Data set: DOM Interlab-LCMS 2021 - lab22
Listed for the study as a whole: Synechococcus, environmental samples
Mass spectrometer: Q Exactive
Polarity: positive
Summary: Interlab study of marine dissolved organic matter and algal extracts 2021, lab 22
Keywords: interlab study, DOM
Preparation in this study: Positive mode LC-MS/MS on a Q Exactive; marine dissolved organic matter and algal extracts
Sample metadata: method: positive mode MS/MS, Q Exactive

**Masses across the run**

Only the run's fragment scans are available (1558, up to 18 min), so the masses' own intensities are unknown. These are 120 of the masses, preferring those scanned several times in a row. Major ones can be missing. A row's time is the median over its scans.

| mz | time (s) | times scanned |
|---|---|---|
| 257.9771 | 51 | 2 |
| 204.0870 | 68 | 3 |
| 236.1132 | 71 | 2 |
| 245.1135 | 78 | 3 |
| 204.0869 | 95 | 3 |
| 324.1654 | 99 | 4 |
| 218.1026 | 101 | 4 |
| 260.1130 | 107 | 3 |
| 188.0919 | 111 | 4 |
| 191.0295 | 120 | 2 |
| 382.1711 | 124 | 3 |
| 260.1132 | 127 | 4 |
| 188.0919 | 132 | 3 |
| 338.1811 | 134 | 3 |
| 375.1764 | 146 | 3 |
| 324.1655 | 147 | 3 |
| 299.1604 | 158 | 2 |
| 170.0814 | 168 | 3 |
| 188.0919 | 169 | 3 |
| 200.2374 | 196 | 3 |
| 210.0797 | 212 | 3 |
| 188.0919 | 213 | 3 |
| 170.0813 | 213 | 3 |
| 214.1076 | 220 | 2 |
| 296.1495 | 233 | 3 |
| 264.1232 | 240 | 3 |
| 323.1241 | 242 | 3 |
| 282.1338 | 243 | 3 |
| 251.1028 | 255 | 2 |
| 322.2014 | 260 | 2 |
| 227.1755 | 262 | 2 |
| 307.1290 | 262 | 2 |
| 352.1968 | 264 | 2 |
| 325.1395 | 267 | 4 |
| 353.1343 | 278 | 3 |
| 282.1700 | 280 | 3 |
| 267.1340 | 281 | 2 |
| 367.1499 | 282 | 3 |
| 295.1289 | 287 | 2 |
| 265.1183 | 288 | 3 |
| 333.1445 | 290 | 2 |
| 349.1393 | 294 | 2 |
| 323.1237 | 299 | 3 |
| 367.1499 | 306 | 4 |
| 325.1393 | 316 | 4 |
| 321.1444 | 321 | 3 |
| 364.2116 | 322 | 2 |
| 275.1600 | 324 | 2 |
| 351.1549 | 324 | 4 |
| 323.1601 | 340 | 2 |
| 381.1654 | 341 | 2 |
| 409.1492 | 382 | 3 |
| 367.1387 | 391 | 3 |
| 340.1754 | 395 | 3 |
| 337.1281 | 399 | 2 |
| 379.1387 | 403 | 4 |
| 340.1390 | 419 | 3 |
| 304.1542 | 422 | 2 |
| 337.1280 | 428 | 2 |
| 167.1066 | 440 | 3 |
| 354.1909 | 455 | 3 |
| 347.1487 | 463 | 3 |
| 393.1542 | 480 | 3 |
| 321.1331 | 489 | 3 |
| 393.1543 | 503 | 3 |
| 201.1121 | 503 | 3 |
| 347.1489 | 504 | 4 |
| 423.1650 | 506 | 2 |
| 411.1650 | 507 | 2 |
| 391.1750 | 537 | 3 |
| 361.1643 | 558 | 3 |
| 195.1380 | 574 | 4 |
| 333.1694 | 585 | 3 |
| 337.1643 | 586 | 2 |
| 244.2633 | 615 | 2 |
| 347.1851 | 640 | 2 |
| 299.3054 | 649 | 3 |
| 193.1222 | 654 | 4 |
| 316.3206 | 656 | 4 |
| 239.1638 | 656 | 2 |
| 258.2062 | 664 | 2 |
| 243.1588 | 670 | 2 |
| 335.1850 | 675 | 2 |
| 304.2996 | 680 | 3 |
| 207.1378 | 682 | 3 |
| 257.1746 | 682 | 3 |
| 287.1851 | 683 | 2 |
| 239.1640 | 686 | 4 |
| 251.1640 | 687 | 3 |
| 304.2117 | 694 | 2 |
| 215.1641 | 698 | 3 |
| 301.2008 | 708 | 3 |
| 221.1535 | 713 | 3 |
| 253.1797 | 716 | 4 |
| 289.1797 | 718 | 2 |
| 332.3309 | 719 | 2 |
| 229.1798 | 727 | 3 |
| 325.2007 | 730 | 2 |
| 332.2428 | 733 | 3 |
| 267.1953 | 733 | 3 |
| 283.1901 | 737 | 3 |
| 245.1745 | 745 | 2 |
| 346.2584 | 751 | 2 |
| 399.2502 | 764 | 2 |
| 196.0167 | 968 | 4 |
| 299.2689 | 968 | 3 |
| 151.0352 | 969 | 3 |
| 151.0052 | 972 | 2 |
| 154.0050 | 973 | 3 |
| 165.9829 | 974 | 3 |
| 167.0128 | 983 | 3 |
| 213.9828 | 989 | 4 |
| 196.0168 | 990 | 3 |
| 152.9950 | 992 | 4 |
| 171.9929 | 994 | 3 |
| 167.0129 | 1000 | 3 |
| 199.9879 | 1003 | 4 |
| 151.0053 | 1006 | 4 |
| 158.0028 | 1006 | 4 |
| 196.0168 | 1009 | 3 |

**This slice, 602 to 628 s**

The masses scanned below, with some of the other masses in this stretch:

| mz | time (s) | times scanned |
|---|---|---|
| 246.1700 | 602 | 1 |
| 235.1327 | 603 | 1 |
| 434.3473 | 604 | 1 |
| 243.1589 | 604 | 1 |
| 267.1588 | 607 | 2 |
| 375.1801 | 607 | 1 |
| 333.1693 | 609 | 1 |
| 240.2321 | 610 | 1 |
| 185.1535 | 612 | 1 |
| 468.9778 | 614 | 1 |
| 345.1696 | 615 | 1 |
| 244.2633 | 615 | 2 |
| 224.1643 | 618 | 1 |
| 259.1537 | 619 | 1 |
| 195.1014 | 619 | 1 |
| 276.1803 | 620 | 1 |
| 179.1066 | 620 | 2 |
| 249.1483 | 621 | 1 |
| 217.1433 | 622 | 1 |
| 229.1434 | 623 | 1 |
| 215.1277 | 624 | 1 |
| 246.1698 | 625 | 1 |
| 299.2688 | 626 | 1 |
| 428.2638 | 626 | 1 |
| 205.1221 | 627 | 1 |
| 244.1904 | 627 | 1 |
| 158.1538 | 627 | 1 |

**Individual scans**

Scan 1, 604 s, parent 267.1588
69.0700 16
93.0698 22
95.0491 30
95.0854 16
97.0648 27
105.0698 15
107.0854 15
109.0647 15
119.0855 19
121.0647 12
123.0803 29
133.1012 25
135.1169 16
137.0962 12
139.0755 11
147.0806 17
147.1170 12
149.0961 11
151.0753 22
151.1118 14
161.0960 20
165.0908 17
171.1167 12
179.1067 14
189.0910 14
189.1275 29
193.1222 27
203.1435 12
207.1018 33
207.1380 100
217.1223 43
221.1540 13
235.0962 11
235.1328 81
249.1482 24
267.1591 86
Composition C15H23O4+; not identified further.
Assigned peaks: m/z 69.0700 C5H9+ | m/z 93.0698 C7H9+ | m/z 95.0491 C6H7O+ | m/z 95.0854 C7H11+ | m/z 97.0648 C6H9O+ | m/z 105.0698 C8H9+ | m/z 107.0854 C8H11+ | m/z 109.0647 C7H9O+ | m/z 119.0855 C9H11+ | m/z 121.0647 C8H9O+ | m/z 123.0803 C8H11O+ | m/z 133.1012 C10H13+ | m/z 135.1169 C10H15+ | m/z 137.0962 C9H13O+ | m/z 139.0755 C8H11O2+ | m/z 147.0806 C10H11O+ | m/z 147.1170 C11H15+ | m/z 149.0961 C10H13O+ | m/z 151.0753 C9H11O2+ | m/z 151.1118 C10H15O+ | m/z 161.0960 C11H13O+ | m/z 165.0908 C10H13O2+ | m/z 171.1167 C13H15+ | m/z 179.1067 C11H15O2+ loss of C4H8O2 | m/z 189.0910 C12H13O2+ | m/z 189.1275 C13H17O+ loss of C2H6O3 | m/z 193.1222 C12H17O2+ loss of C3H6O2 | m/z 203.1435 C14H19O+ loss of CH2O2 + H2O | m/z 207.1018 C12H15O3+ loss of C3H8O | m/z 207.1380 C13H19O2+ loss of C2H4O2 | m/z 217.1223 C14H17O2+ | m/z 221.1540 C14H21O2+ loss of CH2O2 | m/z 235.1328 C14H19O3+ loss of CH4O | m/z 249.1482 C15H21O3+ loss of H2O | m/z 267.1591 C15H23O4+ (precursor)

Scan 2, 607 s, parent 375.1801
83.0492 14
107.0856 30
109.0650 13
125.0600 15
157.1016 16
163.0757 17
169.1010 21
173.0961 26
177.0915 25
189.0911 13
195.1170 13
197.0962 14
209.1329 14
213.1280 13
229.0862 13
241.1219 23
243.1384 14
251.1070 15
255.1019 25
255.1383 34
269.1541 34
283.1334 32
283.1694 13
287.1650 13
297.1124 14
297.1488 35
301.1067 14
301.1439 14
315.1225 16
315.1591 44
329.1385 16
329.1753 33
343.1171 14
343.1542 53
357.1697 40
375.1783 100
Composition C21H27O6+; not identified further.
Assigned peaks: m/z 83.0492 C5H7O+ | m/z 107.0856 C8H11+ | m/z 109.0650 C7H9O+ | m/z 125.0600 C7H9O2+ | m/z 157.1016 C12H13+ | m/z 163.0757 C10H11O2+ | m/z 169.1010 C13H13+ | m/z 173.0961 C12H13O+ | m/z 177.0915 C11H13O2+ | m/z 189.0911 C12H13O2+ | m/z 195.1170 C15H15+ | m/z 197.0962 C14H13O+ | m/z 209.1329 C16H17+ | m/z 213.1280 C15H17O+ | m/z 229.0862 C14H13O3+ | m/z 241.1219 C16H17O2+ | m/z 243.1384 C16H19O2+ | m/z 255.1019 C16H15O3+ | m/z 255.1383 C17H19O2+ | m/z 269.1541 C18H21O2+ | m/z 283.1334 C18H19O3+ loss of C3H8O3 | m/z 283.1694 C19H23O2+ loss of C2H4O4 | m/z 287.1650 C18H23O3+ loss of C3H4O3 | m/z 297.1124 C18H17O4+ | m/z 297.1488 C19H21O3+ loss of C2H6O3 | m/z 301.1067 C17H17O5+ loss of C4H10O | m/z 301.1439 C18H21O4+ loss of C3H6O2 | m/z 315.1225 C18H19O5+ loss of C3H8O | m/z 315.1591 C19H23O4+ loss of C2H4O2 | m/z 329.1385 C19H21O5+ loss of C2H6O | m/z 329.1753 C20H25O4+ loss of CH2O2 | m/z 343.1542 C20H23O5+ loss of CH4O | m/z 357.1697 C21H25O5+ loss of H2O | m/z 375.1783 C21H27O6+ (precursor)

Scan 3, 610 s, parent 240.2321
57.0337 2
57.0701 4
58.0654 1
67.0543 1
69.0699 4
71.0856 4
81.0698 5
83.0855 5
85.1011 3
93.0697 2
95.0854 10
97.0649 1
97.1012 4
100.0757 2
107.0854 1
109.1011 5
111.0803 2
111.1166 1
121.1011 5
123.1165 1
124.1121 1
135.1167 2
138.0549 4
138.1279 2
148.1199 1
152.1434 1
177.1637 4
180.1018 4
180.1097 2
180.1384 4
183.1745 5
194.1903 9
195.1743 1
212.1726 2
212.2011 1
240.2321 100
Best ion formula, uncertain: C15H30NO+.
Assigned peaks: m/z 57.0337 C3H5O+ | m/z 57.0701 C4H9+ | m/z 58.0654 C3H8N+ | m/z 67.0543 C5H7+ | m/z 69.0699 C5H9+ | m/z 71.0856 C5H11+ | m/z 81.0698 C6H9+ | m/z 83.0855 C6H11+ | m/z 85.1011 C6H13+ | m/z 93.0697 C7H9+ | m/z 95.0854 C7H11+ | m/z 97.0649 C6H9O+ | m/z 97.1012 C7H13+ | m/z 100.0757 C5H10NO+ | m/z 107.0854 C8H11+ | m/z 109.1011 C8H13+ | m/z 111.0803 C7H11O+ | m/z 111.1166 C8H15+ | m/z 121.1011 C9H13+ | m/z 123.1165 C9H15+ | m/z 124.1121 C8H14N+ | m/z 138.1279 C9H16N+ | m/z 152.1434 C10H18N+ loss of C5H12O | m/z 177.1637 C13H21+ | m/z 183.1745 C12H23O+ loss of C3H7N | m/z 194.1903 C13H24N+ loss of C2H6O | m/z 195.1743 C13H23O+ loss of C2H7N | m/z 212.2011 C13H26NO+ loss of C2H4 | m/z 240.2321 C15H30NO+ (precursor)

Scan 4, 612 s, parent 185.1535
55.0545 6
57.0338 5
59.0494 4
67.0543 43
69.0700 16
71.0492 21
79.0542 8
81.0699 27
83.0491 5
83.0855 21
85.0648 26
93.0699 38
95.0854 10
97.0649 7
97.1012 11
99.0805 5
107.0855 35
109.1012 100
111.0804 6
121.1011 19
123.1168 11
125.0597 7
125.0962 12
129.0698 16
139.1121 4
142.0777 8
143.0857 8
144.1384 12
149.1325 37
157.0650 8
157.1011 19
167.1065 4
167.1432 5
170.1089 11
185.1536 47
Likely formula C11H20O2 ([M+H]+, ion C11H21O2+).
Assigned peaks: m/z 55.0545 C4H7+ | m/z 57.0338 C3H5O+ | m/z 59.0494 C3H7O+ | m/z 67.0543 C5H7+ | m/z 69.0700 C5H9+ | m/z 71.0492 C4H7O+ | m/z 79.0542 C6H7+ | m/z 81.0699 C6H9+ | m/z 83.0491 C5H7O+ | m/z 83.0855 C6H11+ | m/z 85.0648 C5H9O+ | m/z 93.0699 C7H9+ | m/z 95.0854 C7H11+ loss of C4H10O2 | m/z 97.0649 C6H9O+ loss of C5H12O | m/z 97.1012 C7H13+ loss of C4H8O2 | m/z 99.0805 C6H11O+ loss of C5H10O | m/z 107.0855 C8H11+ | m/z 109.1012 C8H13+ loss of C3H8O2 | m/z 111.0804 C7H11O+ loss of C4H10O | m/z 121.1011 C9H13+ | m/z 123.1168 C9H15+ loss of C2H6O2 | m/z 125.0962 C8H13O+ loss of C3H8O | m/z 139.1121 C9H15O+ loss of C2H6O | m/z 149.1325 C11H17+ loss of 2 H2O | m/z 167.1432 C11H19O+ loss of H2O | m/z 185.1536 C11H21O2+ (precursor)

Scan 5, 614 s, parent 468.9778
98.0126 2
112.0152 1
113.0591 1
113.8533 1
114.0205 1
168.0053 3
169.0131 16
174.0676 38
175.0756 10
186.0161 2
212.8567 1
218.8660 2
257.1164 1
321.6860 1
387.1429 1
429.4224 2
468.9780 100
Candidate ion formulas, none certain: C15H11NaO14P+ 0.20.

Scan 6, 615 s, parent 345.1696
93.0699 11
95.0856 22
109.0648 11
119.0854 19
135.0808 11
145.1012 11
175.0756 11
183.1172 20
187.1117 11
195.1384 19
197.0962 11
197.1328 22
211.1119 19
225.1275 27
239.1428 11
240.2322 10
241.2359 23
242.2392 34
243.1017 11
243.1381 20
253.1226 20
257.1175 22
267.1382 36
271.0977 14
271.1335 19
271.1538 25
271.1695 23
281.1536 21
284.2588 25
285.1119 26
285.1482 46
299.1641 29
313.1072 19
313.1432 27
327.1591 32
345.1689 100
Composition C20H25O5+; not identified further.
Assigned peaks: m/z 93.0699 C7H9+ | m/z 95.0856 C7H11+ | m/z 109.0648 C7H9O+ | m/z 119.0854 C9H11+ | m/z 135.0808 C9H11O+ | m/z 145.1012 C11H13+ | m/z 175.0756 C11H11O2+ | m/z 183.1172 C14H15+ | m/z 187.1117 C13H15O+ | m/z 195.1384 C12H19O2+ | m/z 197.0962 C14H13O+ | m/z 197.1328 C15H17+ | m/z 211.1119 C15H15O+ | m/z 225.1275 C16H17O+ | m/z 239.1428 C17H19O+ | m/z 243.1017 C15H15O3+ | m/z 243.1381 C16H19O2+ | m/z 253.1226 C17H17O2+ loss of C3H8O3 | m/z 257.1175 C16H17O3+ loss of C4H8O2 | m/z 267.1382 C18H19O2+ loss of C2H6O3 | m/z 271.1335 C17H19O3+ loss of C3H6O2 | m/z 271.1695 C18H23O2+ loss of C2H2O3 | m/z 281.1536 C19H21O2+ loss of CH2O2 + H2O | m/z 285.1119 C17H17O4+ loss of C3H8O | m/z 285.1482 C18H21O3+ loss of C2H4O2 | m/z 299.1641 C19H23O3+ loss of CH2O2 | m/z 313.1432 C19H21O4+ loss of CH4O | m/z 327.1591 C20H23O4+ loss of H2O | m/z 345.1689 C20H25O5+ (precursor)

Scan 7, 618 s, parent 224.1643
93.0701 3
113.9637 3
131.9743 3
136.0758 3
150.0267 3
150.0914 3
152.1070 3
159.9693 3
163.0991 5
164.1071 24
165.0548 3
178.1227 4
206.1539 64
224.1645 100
Likely formula C13H21NO2 ([M+H]+, ion C13H22NO2+).
Assigned peaks: m/z 93.0701 C7H9+ | m/z 136.0758 C8H10NO+ loss of C5H12O | m/z 150.0914 C9H12NO+ loss of C4H10O | m/z 152.1070 C9H14NO+ loss of C4H8O | m/z 164.1071 C10H14NO+ loss of C3H8O | m/z 178.1227 C11H16NO+ loss of C2H6O | m/z 206.1539 C13H20NO+ loss of H2O | m/z 224.1645 C13H22NO2+ (precursor)

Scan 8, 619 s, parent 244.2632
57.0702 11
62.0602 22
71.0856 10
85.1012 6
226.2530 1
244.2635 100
Likely formula C15H33NO ([M+H]+, ion C15H34NO+).
Chance of each structure for C15H33NO [M+H]+: 0.16 2-(tridecan-2-ylamino)ethanol, CCCCCCCCCCCC(C)NCCO | 0.84 none of these
Assigned peaks: m/z 57.0702 C4H9+ | m/z 62.0602 C2H8NO+ | m/z 71.0856 C5H11+ | m/z 85.1012 C6H13+ | m/z 244.2635 C15H34NO+ (precursor)

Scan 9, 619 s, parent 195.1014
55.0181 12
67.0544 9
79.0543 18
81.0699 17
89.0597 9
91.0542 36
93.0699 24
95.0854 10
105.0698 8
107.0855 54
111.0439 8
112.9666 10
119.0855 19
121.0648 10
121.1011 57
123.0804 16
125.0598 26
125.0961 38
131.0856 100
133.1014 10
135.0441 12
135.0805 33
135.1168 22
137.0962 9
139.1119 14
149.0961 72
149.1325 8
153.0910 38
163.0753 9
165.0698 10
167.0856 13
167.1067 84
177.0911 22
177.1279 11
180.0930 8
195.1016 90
Composition C11H15O3+; not identified further.
Assigned peaks: m/z 55.0181 C3H3O+ | m/z 67.0544 C5H7+ | m/z 79.0543 C6H7+ | m/z 81.0699 C6H9+ | m/z 91.0542 C7H7+ | m/z 93.0699 C7H9+ | m/z 95.0854 C7H11+ | m/z 105.0698 C8H9+ loss of C3H6O3 | m/z 107.0855 C8H11+ loss of C3H4O3 | m/z 111.0439 C6H7O2+ loss of C5H8O | m/z 119.0855 C9H11+ loss of C2H4O3 | m/z 121.0648 C8H9O+ loss of C3H6O2 | m/z 121.1011 C9H13+ loss of C2H2O3 | m/z 123.0804 C8H11O+ loss of C3H4O2 | m/z 125.0598 C7H9O2+ loss of C4H6O | m/z 125.0961 C8H13O+ loss of C3H2O2 | m/z 131.0856 C10H11+ loss of CH2O2 + H2O | m/z 133.1014 C10H13+ loss of CH2O3 | m/z 135.0441 C8H7O2+ loss of C3H8O | m/z 135.0805 C9H11O+ loss of C2H4O2 | m/z 137.0962 C9H13O+ loss of C2H2O2 | m/z 139.1119 C9H15O+ loss of C2O2 | m/z 149.0961 C10H13O+ loss of CH2O2 | m/z 153.0910 C9H13O2+ loss of C2H2O | m/z 163.0753 C10H11O2+ loss of CH4O | m/z 167.1067 C10H15O2+ loss of CO | m/z 177.0911 C11H13O2+ loss of H2O | m/z 195.1016 C11H15O3+ (precursor)

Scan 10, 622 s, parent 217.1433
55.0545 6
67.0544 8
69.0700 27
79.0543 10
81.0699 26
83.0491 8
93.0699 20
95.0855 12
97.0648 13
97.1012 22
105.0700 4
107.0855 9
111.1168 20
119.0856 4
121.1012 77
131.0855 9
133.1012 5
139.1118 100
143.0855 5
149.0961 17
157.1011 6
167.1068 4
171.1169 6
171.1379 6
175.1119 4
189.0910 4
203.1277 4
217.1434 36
Neutral formula C11H20O4 ([M+H]+); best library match 10-Methoxy-10-oxodecanoic acid, SMILES C(=O)(O)CCCCCCCCC(=O)OC. Belongs to Organic acids and derivatives > Hydroxy acids and derivatives.
Assigned peaks: m/z 55.0545 C4H7+ | m/z 67.0544 C5H7+ | m/z 69.0700 C5H9+ | m/z 79.0543 C6H7+ | m/z 81.0699 C6H9+ | m/z 83.0491 C5H7O+ | m/z 93.0699 C7H9+ | m/z 95.0855 C7H11+ | m/z 97.0648 C6H9O+ | m/z 97.1012 C7H13+ | m/z 105.0700 C8H9+ | m/z 107.0855 C8H11+ | m/z 111.1168 C8H15+ | m/z 119.0856 C9H11+ | m/z 121.1012 C9H13+ | m/z 131.0855 C10H11+ | m/z 139.1118 C9H15O+ loss of C2H6O3 | m/z 149.0961 C10H13O+ | m/z 167.1068 C10H15O2+ | m/z 171.1379 C10H19O2+ loss of CH2O2 | m/z 203.1277 C10H19O4+ loss of CH2 | m/z 217.1434 C11H21O4+ (precursor)

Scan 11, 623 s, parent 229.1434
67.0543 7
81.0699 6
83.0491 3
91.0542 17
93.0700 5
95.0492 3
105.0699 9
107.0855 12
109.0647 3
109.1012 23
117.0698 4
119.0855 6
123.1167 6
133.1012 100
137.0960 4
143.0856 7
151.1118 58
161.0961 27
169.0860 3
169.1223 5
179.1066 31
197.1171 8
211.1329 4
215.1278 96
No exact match. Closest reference: 10-Methoxy-10-oxodecanoic acid, COC(=O)CCCCCCCCC(=O)O ([M+H]+ 217.1434), shifted by +12.0000 (+C). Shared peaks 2, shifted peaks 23. Formula C12H20O4, [M+H]+. Treat the relationship as a lead only.
Assigned peaks: m/z 67.0543 C5H7+ | m/z 81.0699 C6H9+ | m/z 83.0491 C5H7O+ | m/z 91.0542 C7H7+ | m/z 93.0700 C7H9+ | m/z 95.0492 C6H7O+ | m/z 105.0699 C8H9+ | m/z 107.0855 C8H11+ | m/z 109.0647 C7H9O+ | m/z 109.1012 C8H13+ | m/z 117.0698 C9H9+ | m/z 119.0855 C9H11+ | m/z 123.1167 C9H15+ | m/z 133.1012 C10H13+ | m/z 143.0856 C11H11+ | m/z 151.1118 C10H15O+ loss of C2H6O3 | m/z 161.0961 C11H13O+ | m/z 179.1066 C11H15O2+ | m/z 197.1171 C11H17O3+ loss of CH4O | m/z 215.1278 C11H19O4+ loss of CH2

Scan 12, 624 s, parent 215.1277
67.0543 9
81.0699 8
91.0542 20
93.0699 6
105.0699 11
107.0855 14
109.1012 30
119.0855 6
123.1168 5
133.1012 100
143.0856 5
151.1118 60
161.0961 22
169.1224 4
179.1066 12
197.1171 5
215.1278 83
Level 3: C11H18O4 | [M+H]+ | 2-Undecenedioic acid or isomer | O=C(O)C=CCCCCCCCC(=O)O In shorthand, FA 11:2;O2. Class: Fatty Acyls.
Assigned peaks: m/z 81.0699 C6H9+ | m/z 91.0542 C7H7+ | m/z 93.0699 C7H9+ | m/z 105.0699 C8H9+ | m/z 107.0855 C8H11+ | m/z 109.1012 C8H13+ | m/z 123.1168 C9H15+ loss of C2H4O4 | m/z 133.1012 C10H13+ | m/z 151.1118 C10H15O+ loss of CH2O2 + H2O | m/z 215.1278 C11H19O4+ (precursor)

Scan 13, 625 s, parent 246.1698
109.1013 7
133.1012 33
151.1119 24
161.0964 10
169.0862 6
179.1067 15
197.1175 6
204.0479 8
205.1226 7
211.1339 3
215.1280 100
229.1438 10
Elutes with scan 11, and together they fit one molecule, C12H20O4, as [M+H]+ there and [M+NH4]+ here. So this ion is probably C12H24NO4+.
Assigned peaks: m/z 109.1013 C8H13+ | m/z 133.1012 C10H13+ | m/z 151.1119 C10H15O+ | m/z 161.0964 C11H13O+ | m/z 169.0862 C9H13O3+ | m/z 179.1067 C11H15O2+ | m/z 197.1175 C11H17O3+ | m/z 215.1280 C11H19O4+ loss of CH5N | m/z 229.1438 C12H21O4+ loss of NH3

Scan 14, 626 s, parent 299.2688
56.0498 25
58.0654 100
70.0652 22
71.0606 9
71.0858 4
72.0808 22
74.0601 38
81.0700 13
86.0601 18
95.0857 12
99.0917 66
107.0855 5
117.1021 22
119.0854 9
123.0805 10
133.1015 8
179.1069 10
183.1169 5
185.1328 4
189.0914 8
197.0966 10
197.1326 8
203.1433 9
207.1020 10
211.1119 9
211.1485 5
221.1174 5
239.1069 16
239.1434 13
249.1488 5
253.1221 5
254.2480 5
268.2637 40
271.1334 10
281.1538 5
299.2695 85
Composition C17H35N2O2+; not identified further. This scan alone may not settle the call.
Assigned peaks: m/z 56.0498 C3H6N+ | m/z 58.0654 C3H8N+ | m/z 70.0652 C4H8N+ | m/z 71.0606 C3H7N2+ | m/z 71.0858 C5H11+ | m/z 72.0808 C4H10N+ | m/z 74.0601 C3H8NO+ | m/z 81.0700 C6H9+ | m/z 86.0601 C4H8NO+ | m/z 95.0857 C7H11+ | m/z 99.0917 C5H11N2+ | m/z 107.0855 C8H11+ | m/z 117.1021 C5H13N2O+ | m/z 119.0854 C9H11+ | m/z 123.0805 C8H11O+ | m/z 133.1015 C10H13+ | m/z 254.2480 C16H32NO+ loss of CH3NO | m/z 299.2695 C17H35N2O2+ (precursor)

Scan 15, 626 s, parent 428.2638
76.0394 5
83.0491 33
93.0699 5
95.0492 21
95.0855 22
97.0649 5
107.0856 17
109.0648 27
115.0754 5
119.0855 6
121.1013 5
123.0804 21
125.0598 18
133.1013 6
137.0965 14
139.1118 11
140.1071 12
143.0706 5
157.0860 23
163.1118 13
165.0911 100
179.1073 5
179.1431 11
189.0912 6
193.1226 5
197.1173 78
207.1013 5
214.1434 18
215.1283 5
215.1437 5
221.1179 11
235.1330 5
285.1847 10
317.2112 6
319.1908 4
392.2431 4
Likely formula C22H37NO7 ([M+H]+, ion C22H38NO7+).
Assigned peaks: m/z 76.0394 C2H6NO2+ | m/z 83.0491 C5H7O+ | m/z 93.0699 C7H9+ | m/z 95.0492 C6H7O+ | m/z 95.0855 C7H11+ | m/z 97.0649 C6H9O+ | m/z 107.0856 C8H11+ | m/z 109.0648 C7H9O+ | m/z 115.0754 C6H11O2+ | m/z 119.0855 C9H11+ | m/z 121.1013 C9H13+ | m/z 123.0804 C8H11O+ | m/z 125.0598 C7H9O2+ | m/z 133.1013 C10H13+ | m/z 137.0965 C9H13O+ | m/z 139.1118 C9H15O+ | m/z 140.1071 C8H14NO+ | m/z 143.0706 C7H11O3+ | m/z 157.0860 C8H13O3+ | m/z 163.1118 C11H15O+ | m/z 165.0911 C10H13O2+ | m/z 179.1073 C11H15O2+ | m/z 179.1431 C12H19O+ | m/z 189.0912 C12H13O2+ | m/z 193.1226 C12H17O2+ | m/z 197.1173 C11H17O3+ | m/z 207.1013 C12H15O3+ | m/z 214.1434 C11H20NO3+ | m/z 215.1283 C11H19O4+ | m/z 215.1437 C15H19O+ | m/z 221.1179 C13H17O3+ | m/z 235.1330 C14H19O3+ | m/z 285.1847 C19H25O2+ | m/z 317.2112 C20H29O3+ | m/z 319.1908 C19H27O4+ | m/z 392.2431 C22H34NO5+ loss of 2 H2O

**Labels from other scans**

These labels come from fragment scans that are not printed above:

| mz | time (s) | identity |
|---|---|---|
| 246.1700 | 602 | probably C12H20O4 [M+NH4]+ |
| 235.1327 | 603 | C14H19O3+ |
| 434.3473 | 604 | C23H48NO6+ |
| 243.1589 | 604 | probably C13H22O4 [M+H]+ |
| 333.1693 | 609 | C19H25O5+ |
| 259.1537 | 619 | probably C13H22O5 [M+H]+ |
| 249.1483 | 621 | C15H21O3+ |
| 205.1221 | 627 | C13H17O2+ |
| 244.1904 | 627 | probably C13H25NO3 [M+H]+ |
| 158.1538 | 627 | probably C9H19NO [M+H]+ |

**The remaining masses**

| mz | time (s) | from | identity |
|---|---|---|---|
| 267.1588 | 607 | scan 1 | C15H23O4+ |
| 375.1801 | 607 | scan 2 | C21H27O6+ |
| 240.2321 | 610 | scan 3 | tentatively C15H30NO+ |
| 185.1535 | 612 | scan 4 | probably C11H20O2 [M+H]+ |
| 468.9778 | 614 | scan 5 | unknown |
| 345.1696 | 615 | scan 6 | C20H25O5+ |
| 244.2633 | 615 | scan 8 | probably C15H33NO [M+H]+ |
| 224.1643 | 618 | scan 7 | probably C13H21NO2 [M+H]+ |
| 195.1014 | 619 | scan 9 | C11H15O3+ |
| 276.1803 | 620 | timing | probably [M+NH4]+ of the molecule that gives 259.1537 (C13H22O5) |
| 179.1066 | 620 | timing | probably [M+H-2H2O]+ of the molecule that gives 215.1277 (tentatively 2-Undecenedioic acid or an isomer) |
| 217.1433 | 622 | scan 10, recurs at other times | putatively 10-Methoxy-10-oxodecanoic acid, C11H20O4 [M+H]+, usually a lab contaminant (perhaps background, or a peak's tail) |
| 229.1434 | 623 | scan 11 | probably C12H20O4 [M+H]+ |
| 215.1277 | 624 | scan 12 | tentatively 2-Undecenedioic acid or an isomer, C11H18O4 [M+H]+ |
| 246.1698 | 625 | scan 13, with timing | probably [M+NH4]+ of the molecule that gives 229.1434 (C12H20O4) |
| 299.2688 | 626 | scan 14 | probably C17H35N2O2+ |
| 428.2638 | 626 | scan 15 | probably C22H37NO7 [M+H]+ |

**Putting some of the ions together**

- At 619 s, 2 masses probably come from one molecule, C13H22O5: 259.1537 [M+H]+ and 276.1803 [M+NH4]+.
- At 623 s, 2 masses probably come from one molecule, C12H20O4: 229.1434 [M+H]+ and 246.1698 [M+NH4]+.
- At 624 s, 2 masses probably come from one molecule, tentatively 2-Undecenedioic acid or an isomer (C11H18O4): 215.1277 [M+H]+ and 179.1066 [M+H-2H2O]+.